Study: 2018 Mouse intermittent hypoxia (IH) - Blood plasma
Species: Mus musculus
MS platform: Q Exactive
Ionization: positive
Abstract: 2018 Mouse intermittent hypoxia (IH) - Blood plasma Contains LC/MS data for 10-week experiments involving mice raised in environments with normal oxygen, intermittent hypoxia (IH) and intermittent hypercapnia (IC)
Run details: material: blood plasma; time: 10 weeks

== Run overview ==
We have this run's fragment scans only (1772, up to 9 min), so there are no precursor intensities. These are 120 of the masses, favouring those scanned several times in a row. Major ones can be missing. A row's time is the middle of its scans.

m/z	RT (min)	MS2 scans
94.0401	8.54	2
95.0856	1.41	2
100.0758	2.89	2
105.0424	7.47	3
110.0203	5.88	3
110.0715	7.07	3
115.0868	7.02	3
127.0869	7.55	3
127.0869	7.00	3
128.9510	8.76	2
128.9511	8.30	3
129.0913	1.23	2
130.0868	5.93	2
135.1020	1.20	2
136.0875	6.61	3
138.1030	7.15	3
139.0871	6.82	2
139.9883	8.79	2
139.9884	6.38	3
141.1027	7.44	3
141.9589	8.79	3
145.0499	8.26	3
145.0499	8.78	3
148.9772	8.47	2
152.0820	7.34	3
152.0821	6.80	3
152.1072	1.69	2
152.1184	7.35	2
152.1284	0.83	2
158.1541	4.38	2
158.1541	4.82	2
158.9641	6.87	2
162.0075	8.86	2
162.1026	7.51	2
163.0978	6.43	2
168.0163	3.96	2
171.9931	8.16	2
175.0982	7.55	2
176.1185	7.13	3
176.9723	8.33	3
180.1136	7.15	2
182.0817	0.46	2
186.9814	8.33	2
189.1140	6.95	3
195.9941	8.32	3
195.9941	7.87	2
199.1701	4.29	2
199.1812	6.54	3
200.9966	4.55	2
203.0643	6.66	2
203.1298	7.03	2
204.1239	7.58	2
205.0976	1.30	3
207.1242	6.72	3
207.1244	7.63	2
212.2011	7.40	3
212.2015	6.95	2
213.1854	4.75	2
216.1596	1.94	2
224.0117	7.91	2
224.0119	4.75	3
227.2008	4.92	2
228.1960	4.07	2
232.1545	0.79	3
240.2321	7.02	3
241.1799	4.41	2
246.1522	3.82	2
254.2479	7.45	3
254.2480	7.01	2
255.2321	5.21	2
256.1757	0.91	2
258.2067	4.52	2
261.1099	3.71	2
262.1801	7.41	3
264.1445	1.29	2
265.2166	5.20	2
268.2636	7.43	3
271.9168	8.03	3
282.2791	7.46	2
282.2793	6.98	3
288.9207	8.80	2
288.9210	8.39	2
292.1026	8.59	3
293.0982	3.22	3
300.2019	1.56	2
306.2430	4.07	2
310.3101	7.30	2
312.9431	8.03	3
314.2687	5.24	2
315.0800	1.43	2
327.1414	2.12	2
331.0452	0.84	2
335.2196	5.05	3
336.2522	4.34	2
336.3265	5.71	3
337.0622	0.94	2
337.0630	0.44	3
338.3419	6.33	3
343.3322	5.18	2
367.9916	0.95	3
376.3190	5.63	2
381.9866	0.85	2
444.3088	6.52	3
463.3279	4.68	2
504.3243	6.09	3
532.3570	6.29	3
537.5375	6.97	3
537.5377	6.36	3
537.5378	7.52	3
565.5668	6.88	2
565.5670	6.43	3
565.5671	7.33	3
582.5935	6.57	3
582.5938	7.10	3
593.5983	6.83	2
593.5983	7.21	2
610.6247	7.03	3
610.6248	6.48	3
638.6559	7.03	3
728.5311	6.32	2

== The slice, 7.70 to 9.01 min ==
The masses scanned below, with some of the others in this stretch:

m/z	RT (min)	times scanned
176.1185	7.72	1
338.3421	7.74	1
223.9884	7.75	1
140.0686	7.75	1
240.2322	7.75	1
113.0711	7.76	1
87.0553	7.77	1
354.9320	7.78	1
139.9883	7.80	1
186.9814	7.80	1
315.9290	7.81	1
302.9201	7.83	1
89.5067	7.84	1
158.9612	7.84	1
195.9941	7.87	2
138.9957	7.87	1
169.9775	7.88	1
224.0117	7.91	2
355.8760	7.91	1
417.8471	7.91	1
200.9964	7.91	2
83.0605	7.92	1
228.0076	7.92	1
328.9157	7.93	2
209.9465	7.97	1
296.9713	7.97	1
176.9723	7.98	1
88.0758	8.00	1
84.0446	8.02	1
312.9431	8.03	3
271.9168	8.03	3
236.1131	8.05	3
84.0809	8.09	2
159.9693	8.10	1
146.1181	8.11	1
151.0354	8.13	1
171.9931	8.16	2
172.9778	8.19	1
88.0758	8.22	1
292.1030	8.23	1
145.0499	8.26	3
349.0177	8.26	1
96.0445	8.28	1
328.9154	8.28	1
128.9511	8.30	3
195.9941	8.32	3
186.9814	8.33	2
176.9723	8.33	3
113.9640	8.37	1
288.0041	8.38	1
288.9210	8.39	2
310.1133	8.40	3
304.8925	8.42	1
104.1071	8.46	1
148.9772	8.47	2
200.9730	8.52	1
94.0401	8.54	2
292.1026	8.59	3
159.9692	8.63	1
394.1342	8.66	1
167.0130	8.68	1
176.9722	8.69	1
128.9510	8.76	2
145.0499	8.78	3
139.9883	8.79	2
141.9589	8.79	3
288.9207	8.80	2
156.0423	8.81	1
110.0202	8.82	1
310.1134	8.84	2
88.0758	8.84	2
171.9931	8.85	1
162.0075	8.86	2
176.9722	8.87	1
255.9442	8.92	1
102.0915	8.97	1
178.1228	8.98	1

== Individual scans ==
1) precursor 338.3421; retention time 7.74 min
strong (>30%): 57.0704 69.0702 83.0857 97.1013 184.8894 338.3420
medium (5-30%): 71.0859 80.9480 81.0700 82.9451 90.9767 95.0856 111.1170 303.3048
Composition C22H44NO+; not identified further.
Peaks: 57.0704 = C4H9+; 69.0702 = C5H9+; 71.0859 = C5H11+; 81.0700 = C6H9+; 83.0857 = C6H11+; 95.0856 = C7H11+; 97.1013 = C7H13+; 111.1170 = C8H15+; 303.3048 = C22H39+ (loss of H2O + NH3); 338.3420 = C22H44NO+ (precursor)

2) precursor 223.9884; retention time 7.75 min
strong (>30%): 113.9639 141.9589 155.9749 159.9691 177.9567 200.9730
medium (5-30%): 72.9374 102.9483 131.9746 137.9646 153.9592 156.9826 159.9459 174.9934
Likely inorganic or metal-containing ion.

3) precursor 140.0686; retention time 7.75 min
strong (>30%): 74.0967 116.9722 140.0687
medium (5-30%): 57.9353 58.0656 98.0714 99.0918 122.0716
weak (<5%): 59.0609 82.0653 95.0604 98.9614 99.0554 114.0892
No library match. Formula: undetermined. By mass alone: 99.0554 C4H7N2O+, 98.0714 C4H8N3+, 95.0604 C5H7N2+, 59.0609 C2H7N2+, 58.0656 C3H8N+.

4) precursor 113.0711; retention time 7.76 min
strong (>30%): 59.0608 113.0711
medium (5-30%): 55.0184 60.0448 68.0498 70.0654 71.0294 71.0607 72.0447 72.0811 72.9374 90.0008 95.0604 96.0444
Ion C5H9N2O+, likely [M+H]+ of C5H8N2O; structure open.
Peaks: 55.0184 = C3H3O+ (loss of C2H6N2); 59.0608 = C2H7N2+ (loss of C3H2O); 60.0448 = C2H6NO+ (loss of C3H3N); 68.0498 = C4H6N+ (loss of CH3NO); 70.0654 = C4H8N+ (loss of HNCO); 71.0607 = C3H7N2+ (loss of C2H2O); 72.0447 = C3H6NO+ (loss of C2H3N); 95.0604 = C5H7N2+ (loss of H2O); 96.0444 = C5H6NO+ (loss of NH3); 113.0711 = C5H9N2O+ (precursor)
Structure candidates for C5H8N2O [M+H]+, most likely first: 6-Methyl-2,3,4,5-tetrahydropyridazin-3-one, CC1=NNC(=O)CC1 6%; 2-methyl-4,5-dihydro-1H-pyrimidin-6-one, CC1=NCCC(=O)N1 5%; other 89%

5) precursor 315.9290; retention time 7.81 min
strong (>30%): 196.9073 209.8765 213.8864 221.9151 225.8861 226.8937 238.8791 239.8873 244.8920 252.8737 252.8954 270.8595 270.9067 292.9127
Likely inorganic or metal-containing ion.

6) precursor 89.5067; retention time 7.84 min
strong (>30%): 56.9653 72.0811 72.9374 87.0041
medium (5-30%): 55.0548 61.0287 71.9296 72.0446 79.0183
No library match. Formula: undetermined.

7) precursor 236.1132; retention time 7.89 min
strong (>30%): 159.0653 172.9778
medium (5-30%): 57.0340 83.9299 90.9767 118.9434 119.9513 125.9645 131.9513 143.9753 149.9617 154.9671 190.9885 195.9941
Composition C9H18NO6+; not identified further. Much of the strong signal is not assigned to this ion.

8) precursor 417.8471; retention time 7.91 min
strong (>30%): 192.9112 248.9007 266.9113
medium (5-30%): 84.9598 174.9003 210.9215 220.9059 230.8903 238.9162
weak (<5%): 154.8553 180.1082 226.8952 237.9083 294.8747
Likely inorganic or metal-containing ion.

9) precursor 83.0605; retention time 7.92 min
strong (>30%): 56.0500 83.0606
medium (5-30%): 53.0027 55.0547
Ion C4H7N2+, likely [M+H]+ of C4H6N2; structure open.
Peaks: 56.0500 = C3H6N+ (loss of HCN); 83.0606 = C4H7N2+ (precursor)
Structure candidates for C4H6N2 [M+H]+, most likely first: Fomepizole, Cc1cn[nH]c1 21%; 4-methylimidazole, Cc1cnc[nH]1 7%; other 72%

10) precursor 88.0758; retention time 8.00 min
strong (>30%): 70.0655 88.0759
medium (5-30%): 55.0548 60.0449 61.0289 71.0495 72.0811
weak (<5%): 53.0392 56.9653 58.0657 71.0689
Ion C4H10NO+, likely [M+H]+ of C4H9NO; structure open.
Peaks: 53.0392 = C4H5+ (loss of H2O + NH3); 60.0449 = C2H6NO+ (loss of C2H4); 70.0655 = C4H8N+ (loss of H2O); 71.0495 = C4H7O+ (loss of NH3); 88.0759 = C4H10NO+ (precursor)
Structure candidates for C4H9NO [M+H]+, most likely first: Isobutyramide, CC(C)C(N)=O 24%; 3-aminobutan-2-one, CC(=O)C(C)N 5%; other 71%

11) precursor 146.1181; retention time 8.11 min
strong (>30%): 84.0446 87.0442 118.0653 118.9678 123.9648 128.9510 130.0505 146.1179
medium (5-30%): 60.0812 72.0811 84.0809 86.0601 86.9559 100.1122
Best ion formula, uncertain: C7H16NO2+.

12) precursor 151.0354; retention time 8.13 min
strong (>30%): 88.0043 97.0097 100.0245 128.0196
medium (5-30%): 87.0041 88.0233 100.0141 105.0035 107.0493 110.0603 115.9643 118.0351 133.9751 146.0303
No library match. Formula: undetermined.

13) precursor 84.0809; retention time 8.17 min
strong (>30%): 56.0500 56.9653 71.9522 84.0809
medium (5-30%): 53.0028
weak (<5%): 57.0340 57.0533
Composition C5H10N+; not identified further.
Peaks: 56.0500 = C3H6N+ (loss of C2H4); 84.0809 = C5H10N+ (precursor)
Structure candidates for C5H11NO [M+H-H2O]+, most likely first: N-Butylformamide, CCCCNC=O 9%; Pentanamide, CCCCC(N)=O 5%; N-Isobutylformamide, CC(C)CNC=O 3%; Diethylformamide, CCN(C=O)CC 3%; other 80%

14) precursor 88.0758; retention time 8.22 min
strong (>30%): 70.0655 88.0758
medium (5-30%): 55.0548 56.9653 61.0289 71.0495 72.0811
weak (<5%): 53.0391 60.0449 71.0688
Ion C4H10NO+, likely [M+H]+ of C4H9NO; structure open.
Peaks: 53.0391 = C4H5+ (loss of H2O + NH3); 60.0449 = C2H6NO+ (loss of C2H4); 70.0655 = C4H8N+ (loss of H2O); 71.0495 = C4H7O+ (loss of NH3); 88.0758 = C4H10NO+ (precursor)
Structure candidates for C4H9NO [M+H]+, most likely first: Isobutyramide, CC(C)C(N)=O 25%; 3-aminobutan-2-one, CC(=O)C(C)N 5%; other 70%

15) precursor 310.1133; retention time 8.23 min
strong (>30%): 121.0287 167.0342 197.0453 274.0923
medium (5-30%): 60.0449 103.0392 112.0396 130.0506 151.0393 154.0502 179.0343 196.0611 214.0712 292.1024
Putatively N-acetylneuraminate (C11H19NO9, [M+H]+): CC(O)=NC1C(O)CC(O)(C(=O)O)OC1C(O)C(O)CO The spectrum does not separate it from Aceneuramic acid (CC(=O)NC(C(O)CC(=O)C(=O)O)C(O)C(O)C(O)CO).
Peaks: 60.0449 = C2H6NO+; 103.0392 = C4H7O3+; 112.0396 = C5H6NO2+; 121.0287 = C7H5O2+; 130.0506 = C5H8NO3+; 151.0393 = C8H7O3+; 154.0502 = C7H8NO3+; 167.0342 = C8H7O4+; 179.0343 = C9H7O4+; 196.0611 = C9H10NO4+; 197.0453 = C9H9O5+; 214.0712 = C9H12NO5+; 274.0923 = C11H16NO7+ (loss of 2 H2O); 292.1024 = C11H18NO8+ (loss of H2O)

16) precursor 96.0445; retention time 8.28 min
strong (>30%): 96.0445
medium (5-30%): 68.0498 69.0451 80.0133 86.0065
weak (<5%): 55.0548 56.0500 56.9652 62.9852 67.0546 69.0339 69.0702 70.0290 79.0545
Ion C5H6NO+, likely [M+H]+ of C5H5NO; structure open.
Peaks: 68.0498 = C4H6N+ (loss of CO); 69.0339 = C4H5O+ (loss of HCN); 70.0290 = C3H4NO+ (loss of C2H2); 80.0133 = C4H2NO+ (loss of CH4); 96.0445 = C5H6NO+ (precursor)
Structure candidates for C5H5NO [M+H]+, most likely first: 4-Pyridinol, O=c1cc[nH]cc1 36%; 3-hydroxypyridine, Oc1cccnc1 6%; pyran-4-imine, N=c1ccocc1 4%; other 54%

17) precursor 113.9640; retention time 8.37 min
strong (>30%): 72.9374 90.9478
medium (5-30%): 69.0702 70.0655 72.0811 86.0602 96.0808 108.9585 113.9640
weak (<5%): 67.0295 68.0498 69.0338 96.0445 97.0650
Likely iron adduct ion: FeC2H4NO+.

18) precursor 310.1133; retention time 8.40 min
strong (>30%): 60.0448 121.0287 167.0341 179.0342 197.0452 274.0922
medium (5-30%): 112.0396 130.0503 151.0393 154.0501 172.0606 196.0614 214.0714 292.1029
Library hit: N-acetylneuraminate; C11H19NO9; [M+H]+; CC(O)=NC1C(O)CC(O)(C(=O)O)OC1C(O)C(O)CO. Alternative with the same formula: Aceneuramic acid (CC(=O)NC(C(O)CC(=O)C(=O)O)C(O)C(O)C(O)CO). Belongs to Organic oxygen compounds / Organooxygen compounds.
Peaks: 60.0448 = C2H6NO+; 112.0396 = C5H6NO2+; 121.0287 = C7H5O2+; 130.0503 = C5H8NO3+; 151.0393 = C8H7O3+; 154.0501 = C7H8NO3+; 167.0341 = C8H7O4+; 172.0606 = C7H10NO4+; 179.0342 = C9H7O4+; 196.0614 = C9H10NO4+; 197.0452 = C9H9O5+; 214.0714 = C9H12NO5+; 274.0922 = C11H16NO7+ (loss of 2 H2O); 292.1029 = C11H18NO8+ (loss of H2O)

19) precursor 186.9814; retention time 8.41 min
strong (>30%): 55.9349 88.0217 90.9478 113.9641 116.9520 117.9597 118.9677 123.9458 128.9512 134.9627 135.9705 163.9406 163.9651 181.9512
Likely inorganic or metal-containing ion.

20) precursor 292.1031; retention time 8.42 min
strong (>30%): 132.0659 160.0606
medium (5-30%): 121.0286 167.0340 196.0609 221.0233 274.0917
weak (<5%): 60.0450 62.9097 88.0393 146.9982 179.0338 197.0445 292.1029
Composition C11H18NO8+; not identified further. Likely class: Carboxylic acids and derivatives.
Peaks: 60.0450 = C2H6NO+; 88.0393 = C3H6NO2+; 121.0286 = C7H5O2+; 132.0659 = C5H10NO3+; 160.0606 = C6H10NO4+; 167.0340 = C8H7O4+; 179.0338 = C9H7O4+; 196.0609 = C9H10NO4+; 197.0445 = C9H9O5+; 274.0917 = C11H16NO7+ (loss of H2O); 292.1029 = C11H18NO8+ (precursor)

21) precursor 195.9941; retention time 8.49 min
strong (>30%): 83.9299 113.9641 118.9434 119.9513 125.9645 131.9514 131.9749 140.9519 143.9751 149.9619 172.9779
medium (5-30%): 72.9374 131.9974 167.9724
Likely inorganic or metal-containing ion.

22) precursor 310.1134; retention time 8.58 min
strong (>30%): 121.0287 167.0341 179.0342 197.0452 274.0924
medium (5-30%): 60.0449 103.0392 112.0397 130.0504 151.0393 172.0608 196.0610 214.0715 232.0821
Level 2: N-acetylneuraminate | C11H19NO9 | [M+H]+ | CC(O)=NC1C(O)CC(O)(C(=O)O)OC1C(O)C(O)CO The spectrum does not separate it from Aceneuramic acid (CC(=O)NC(C(O)CC(=O)C(=O)O)C(O)C(O)C(O)CO).
Peaks: 60.0449 = C2H6NO+; 103.0392 = C4H7O3+; 112.0397 = C5H6NO2+; 121.0287 = C7H5O2+; 130.0504 = C5H8NO3+; 151.0393 = C8H7O3+; 167.0341 = C8H7O4+; 172.0608 = C7H10NO4+; 179.0342 = C9H7O4+; 196.0610 = C9H10NO4+; 197.0452 = C9H9O5+; 214.0715 = C9H12NO5+; 232.0821 = C9H14NO6+ (loss of C2H6O3); 274.0924 = C11H16NO7+ (loss of 2 H2O)

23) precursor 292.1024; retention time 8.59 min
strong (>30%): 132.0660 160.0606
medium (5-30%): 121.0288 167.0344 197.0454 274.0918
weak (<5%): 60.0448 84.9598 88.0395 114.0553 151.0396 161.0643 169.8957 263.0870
Composition C11H18NO8+; not identified further. Likely class: Carboxylic acids and derivatives.
Peaks: 60.0448 = C2H6NO+; 88.0395 = C3H6NO2+; 121.0288 = C7H5O2+; 132.0660 = C5H10NO3+; 160.0606 = C6H10NO4+; 167.0344 = C8H7O4+; 197.0454 = C9H9O5+; 274.0918 = C11H16NO7+ (loss of H2O)

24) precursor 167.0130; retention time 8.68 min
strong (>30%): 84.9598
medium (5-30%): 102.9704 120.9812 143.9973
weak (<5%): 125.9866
Likely inorganic or metal-containing ion.

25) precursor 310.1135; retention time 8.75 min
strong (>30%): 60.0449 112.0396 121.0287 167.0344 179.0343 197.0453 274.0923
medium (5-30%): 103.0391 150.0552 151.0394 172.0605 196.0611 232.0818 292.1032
Putatively N-acetylneuraminate (C11H19NO9, [M+H]+): CC(O)=NC1C(O)CC(O)(C(=O)O)OC1C(O)C(O)CO The isomer Aceneuramic acid (CC(=O)NC(C(O)CC(=O)C(=O)O)C(O)C(O)C(O)CO) fits about as well.
Peaks: 60.0449 = C2H6NO+; 103.0391 = C4H7O3+; 112.0396 = C5H6NO2+; 121.0287 = C7H5O2+; 150.0552 = C8H8NO2+; 151.0394 = C8H7O3+; 167.0344 = C8H7O4+; 172.0605 = C7H10NO4+; 179.0343 = C9H7O4+; 196.0611 = C9H10NO4+; 197.0453 = C9H9O5+; 232.0818 = C9H14NO6+ (loss of C2H6O3); 274.0923 = C11H16NO7+ (loss of 2 H2O); 292.1032 = C11H18NO8+ (loss of H2O)

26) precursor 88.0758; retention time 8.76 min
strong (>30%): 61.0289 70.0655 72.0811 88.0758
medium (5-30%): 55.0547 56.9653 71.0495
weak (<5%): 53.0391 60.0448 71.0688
Ion C4H10NO+, likely [M+H]+ of C4H9NO; structure open.
Peaks: 70.0655 = C4H8N+ (loss of H2O); 71.0495 = C4H7O+ (loss of NH3); 88.0758 = C4H10NO+ (precursor)
Structure candidates for C4H9NO [M+H]+, most likely first: Isobutyramide, CC(C)C(N)=O 25%; 3-aminobutan-2-one, CC(=O)C(C)N 5%; other 70%

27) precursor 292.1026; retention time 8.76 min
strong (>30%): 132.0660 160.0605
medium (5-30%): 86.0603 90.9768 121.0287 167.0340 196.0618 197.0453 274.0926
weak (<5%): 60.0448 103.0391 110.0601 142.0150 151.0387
Composition C11H18NO8+; not identified further. Likely class: Carboxylic acids and derivatives.
Peaks: 60.0448 = C2H6NO+; 86.0603 = C4H8NO+; 103.0391 = C4H7O3+; 121.0287 = C7H5O2+; 132.0660 = C5H10NO3+; 160.0605 = C6H10NO4+; 167.0340 = C8H7O4+; 196.0618 = C9H10NO4+; 197.0453 = C9H9O5+; 274.0926 = C11H16NO7+ (loss of H2O)

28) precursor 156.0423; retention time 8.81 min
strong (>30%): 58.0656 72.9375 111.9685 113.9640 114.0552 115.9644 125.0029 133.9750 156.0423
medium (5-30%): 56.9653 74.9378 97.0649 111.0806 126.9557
Best ion formula, uncertain: C5H11KNO2+. This spectrum alone may not be enough to confirm it. Much of the strong signal is not assigned to this ion.

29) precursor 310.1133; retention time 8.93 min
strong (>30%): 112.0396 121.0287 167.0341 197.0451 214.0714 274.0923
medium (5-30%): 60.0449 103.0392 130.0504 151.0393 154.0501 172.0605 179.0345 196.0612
C11H19NO9, seen as [M+H]+. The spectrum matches N-acetylneuraminate, CC(O)=NC1C(O)CC(O)(C(=O)O)OC1C(O)C(O)CO (MSI level 2). The isomer Aceneuramic acid (CC(=O)NC(C(O)CC(=O)C(=O)O)C(O)C(O)C(O)CO) fits about as well.
Peaks: 60.0449 = C2H6NO+; 103.0392 = C4H7O3+; 112.0396 = C5H6NO2+; 121.0287 = C7H5O2+; 130.0504 = C5H8NO3+; 151.0393 = C8H7O3+; 154.0501 = C7H8NO3+; 167.0341 = C8H7O4+; 172.0605 = C7H10NO4+; 179.0345 = C9H7O4+; 196.0612 = C9H10NO4+; 197.0451 = C9H9O5+; 214.0714 = C9H12NO5+; 274.0923 = C11H16NO7+ (loss of 2 H2O)

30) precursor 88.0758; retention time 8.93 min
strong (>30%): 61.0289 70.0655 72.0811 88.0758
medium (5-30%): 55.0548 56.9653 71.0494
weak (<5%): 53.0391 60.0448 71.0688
Ion C4H10NO+, likely [M+H]+ of C4H9NO; structure open.
Peaks: 70.0655 = C4H8N+ (loss of H2O); 71.0494 = C4H7O+ (loss of NH3); 88.0758 = C4H10NO+ (precursor)
Structure candidates for C4H9NO [M+H]+, most likely first: Isobutyramide, CC(C)C(N)=O 25%; 3-aminobutan-2-one, CC(=O)C(C)N 5%; other 70%

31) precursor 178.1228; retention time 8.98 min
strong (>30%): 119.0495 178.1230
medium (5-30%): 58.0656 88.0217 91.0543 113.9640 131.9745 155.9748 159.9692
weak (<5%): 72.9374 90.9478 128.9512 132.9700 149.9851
Composition C11H16NO+; not identified further.
Peaks: 58.0656 = C3H8N+; 91.0543 = C7H7+ (loss of C4H9NO); 119.0495 = C8H7O+ (loss of C3H9N); 178.1230 = C11H16NO+ (precursor)
Structure candidates for C11H16NO [M]+, most likely first: (2-formylphenyl)methyl-trimethylazanium, C[N+](C)(C)Cc1ccccc1C=O 29%; (3-formylphenyl)methyl-trimethylazanium, C[N+](C)(C)Cc1cccc(C=O)c1 23%; trimethyl(phenacyl)azanium, C[N+](C)(C)CC(=O)c1ccccc1 12%; (4-formylphenyl)methyl-trimethylazanium, C[N+](C)(C)Cc1ccc(C=O)cc1 4%; other 32%

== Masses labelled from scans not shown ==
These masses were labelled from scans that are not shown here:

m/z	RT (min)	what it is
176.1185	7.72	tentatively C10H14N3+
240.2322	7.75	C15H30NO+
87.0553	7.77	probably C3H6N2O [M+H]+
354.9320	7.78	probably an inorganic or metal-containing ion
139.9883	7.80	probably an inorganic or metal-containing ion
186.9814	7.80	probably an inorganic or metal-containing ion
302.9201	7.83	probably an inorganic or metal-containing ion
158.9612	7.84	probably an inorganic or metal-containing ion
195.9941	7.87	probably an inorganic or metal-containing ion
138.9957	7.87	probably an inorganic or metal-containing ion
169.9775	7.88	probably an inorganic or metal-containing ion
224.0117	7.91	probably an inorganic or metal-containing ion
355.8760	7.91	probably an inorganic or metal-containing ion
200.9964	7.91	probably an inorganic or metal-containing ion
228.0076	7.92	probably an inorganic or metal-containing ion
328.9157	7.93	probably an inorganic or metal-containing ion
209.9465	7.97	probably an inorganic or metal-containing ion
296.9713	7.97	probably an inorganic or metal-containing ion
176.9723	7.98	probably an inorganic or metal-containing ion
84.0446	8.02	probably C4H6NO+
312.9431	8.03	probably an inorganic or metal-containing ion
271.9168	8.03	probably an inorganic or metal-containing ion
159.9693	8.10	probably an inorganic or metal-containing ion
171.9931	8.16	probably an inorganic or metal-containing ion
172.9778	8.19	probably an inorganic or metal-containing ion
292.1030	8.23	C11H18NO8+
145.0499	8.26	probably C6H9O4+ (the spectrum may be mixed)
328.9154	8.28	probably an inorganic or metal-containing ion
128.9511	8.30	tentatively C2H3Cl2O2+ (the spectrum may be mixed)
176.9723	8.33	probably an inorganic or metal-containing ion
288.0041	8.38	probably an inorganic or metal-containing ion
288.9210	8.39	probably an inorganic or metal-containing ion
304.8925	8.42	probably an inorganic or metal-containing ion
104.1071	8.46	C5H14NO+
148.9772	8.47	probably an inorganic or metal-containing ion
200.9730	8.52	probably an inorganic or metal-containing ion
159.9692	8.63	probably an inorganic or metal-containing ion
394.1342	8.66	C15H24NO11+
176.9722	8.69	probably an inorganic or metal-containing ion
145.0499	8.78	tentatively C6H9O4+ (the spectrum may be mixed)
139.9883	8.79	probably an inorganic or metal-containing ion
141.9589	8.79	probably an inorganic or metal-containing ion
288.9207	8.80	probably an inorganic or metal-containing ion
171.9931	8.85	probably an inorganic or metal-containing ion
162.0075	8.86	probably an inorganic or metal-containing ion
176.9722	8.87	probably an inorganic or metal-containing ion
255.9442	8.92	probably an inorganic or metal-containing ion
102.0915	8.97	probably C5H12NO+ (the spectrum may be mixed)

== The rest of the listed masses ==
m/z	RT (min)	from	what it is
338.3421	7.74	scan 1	C22H44NO+
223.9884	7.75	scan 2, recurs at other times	probably an inorganic or metal-containing ion (perhaps background, or a peak's tail)
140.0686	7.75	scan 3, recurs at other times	unknown (perhaps background, or a peak's tail)
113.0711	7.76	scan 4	probably C5H8N2O [M+H]+
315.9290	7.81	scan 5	probably an inorganic or metal-containing ion
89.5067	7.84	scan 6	unknown
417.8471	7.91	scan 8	probably an inorganic or metal-containing ion
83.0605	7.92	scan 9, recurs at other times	probably C4H6N2 [M+H]+ (perhaps background, or a peak's tail)
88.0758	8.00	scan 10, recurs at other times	probably C4H9NO [M+H]+ (perhaps background, or a peak's tail)
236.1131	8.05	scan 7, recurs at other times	probably C9H18NO6+ (the spectrum may be mixed) (perhaps background, or a peak's tail)
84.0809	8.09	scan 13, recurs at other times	C5H10N+ (perhaps background, or a peak's tail)
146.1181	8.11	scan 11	tentatively C7H16NO2+
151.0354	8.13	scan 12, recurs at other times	unknown (perhaps background, or a peak's tail)
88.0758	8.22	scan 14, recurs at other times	probably C4H9NO [M+H]+ (perhaps background, or a peak's tail)
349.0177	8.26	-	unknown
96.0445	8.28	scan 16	probably C5H5NO [M+H]+
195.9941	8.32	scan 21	probably an inorganic or metal-containing ion
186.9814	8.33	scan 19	probably an inorganic or metal-containing ion
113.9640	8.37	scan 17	probably an iron adduct ion
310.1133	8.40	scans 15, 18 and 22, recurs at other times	putatively N-acetylneuraminate or an isomer, C11H19NO9 [M+H]+ (perhaps background, or a peak's tail)
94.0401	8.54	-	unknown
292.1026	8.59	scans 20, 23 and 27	C11H18NO8+
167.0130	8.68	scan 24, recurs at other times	probably an inorganic or metal-containing ion (perhaps background, or a peak's tail)
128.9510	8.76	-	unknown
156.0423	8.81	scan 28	tentatively C5H11KNO2+ (the spectrum may be mixed)
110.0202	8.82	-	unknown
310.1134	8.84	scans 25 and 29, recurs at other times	putatively N-acetylneuraminate or an isomer, C11H19NO9 [M+H]+ (perhaps background, or a peak's tail)
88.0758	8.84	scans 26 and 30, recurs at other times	probably C4H9NO [M+H]+ (perhaps background, or a peak's tail)
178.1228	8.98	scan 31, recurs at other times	C11H16NO+ (perhaps background, or a peak's tail)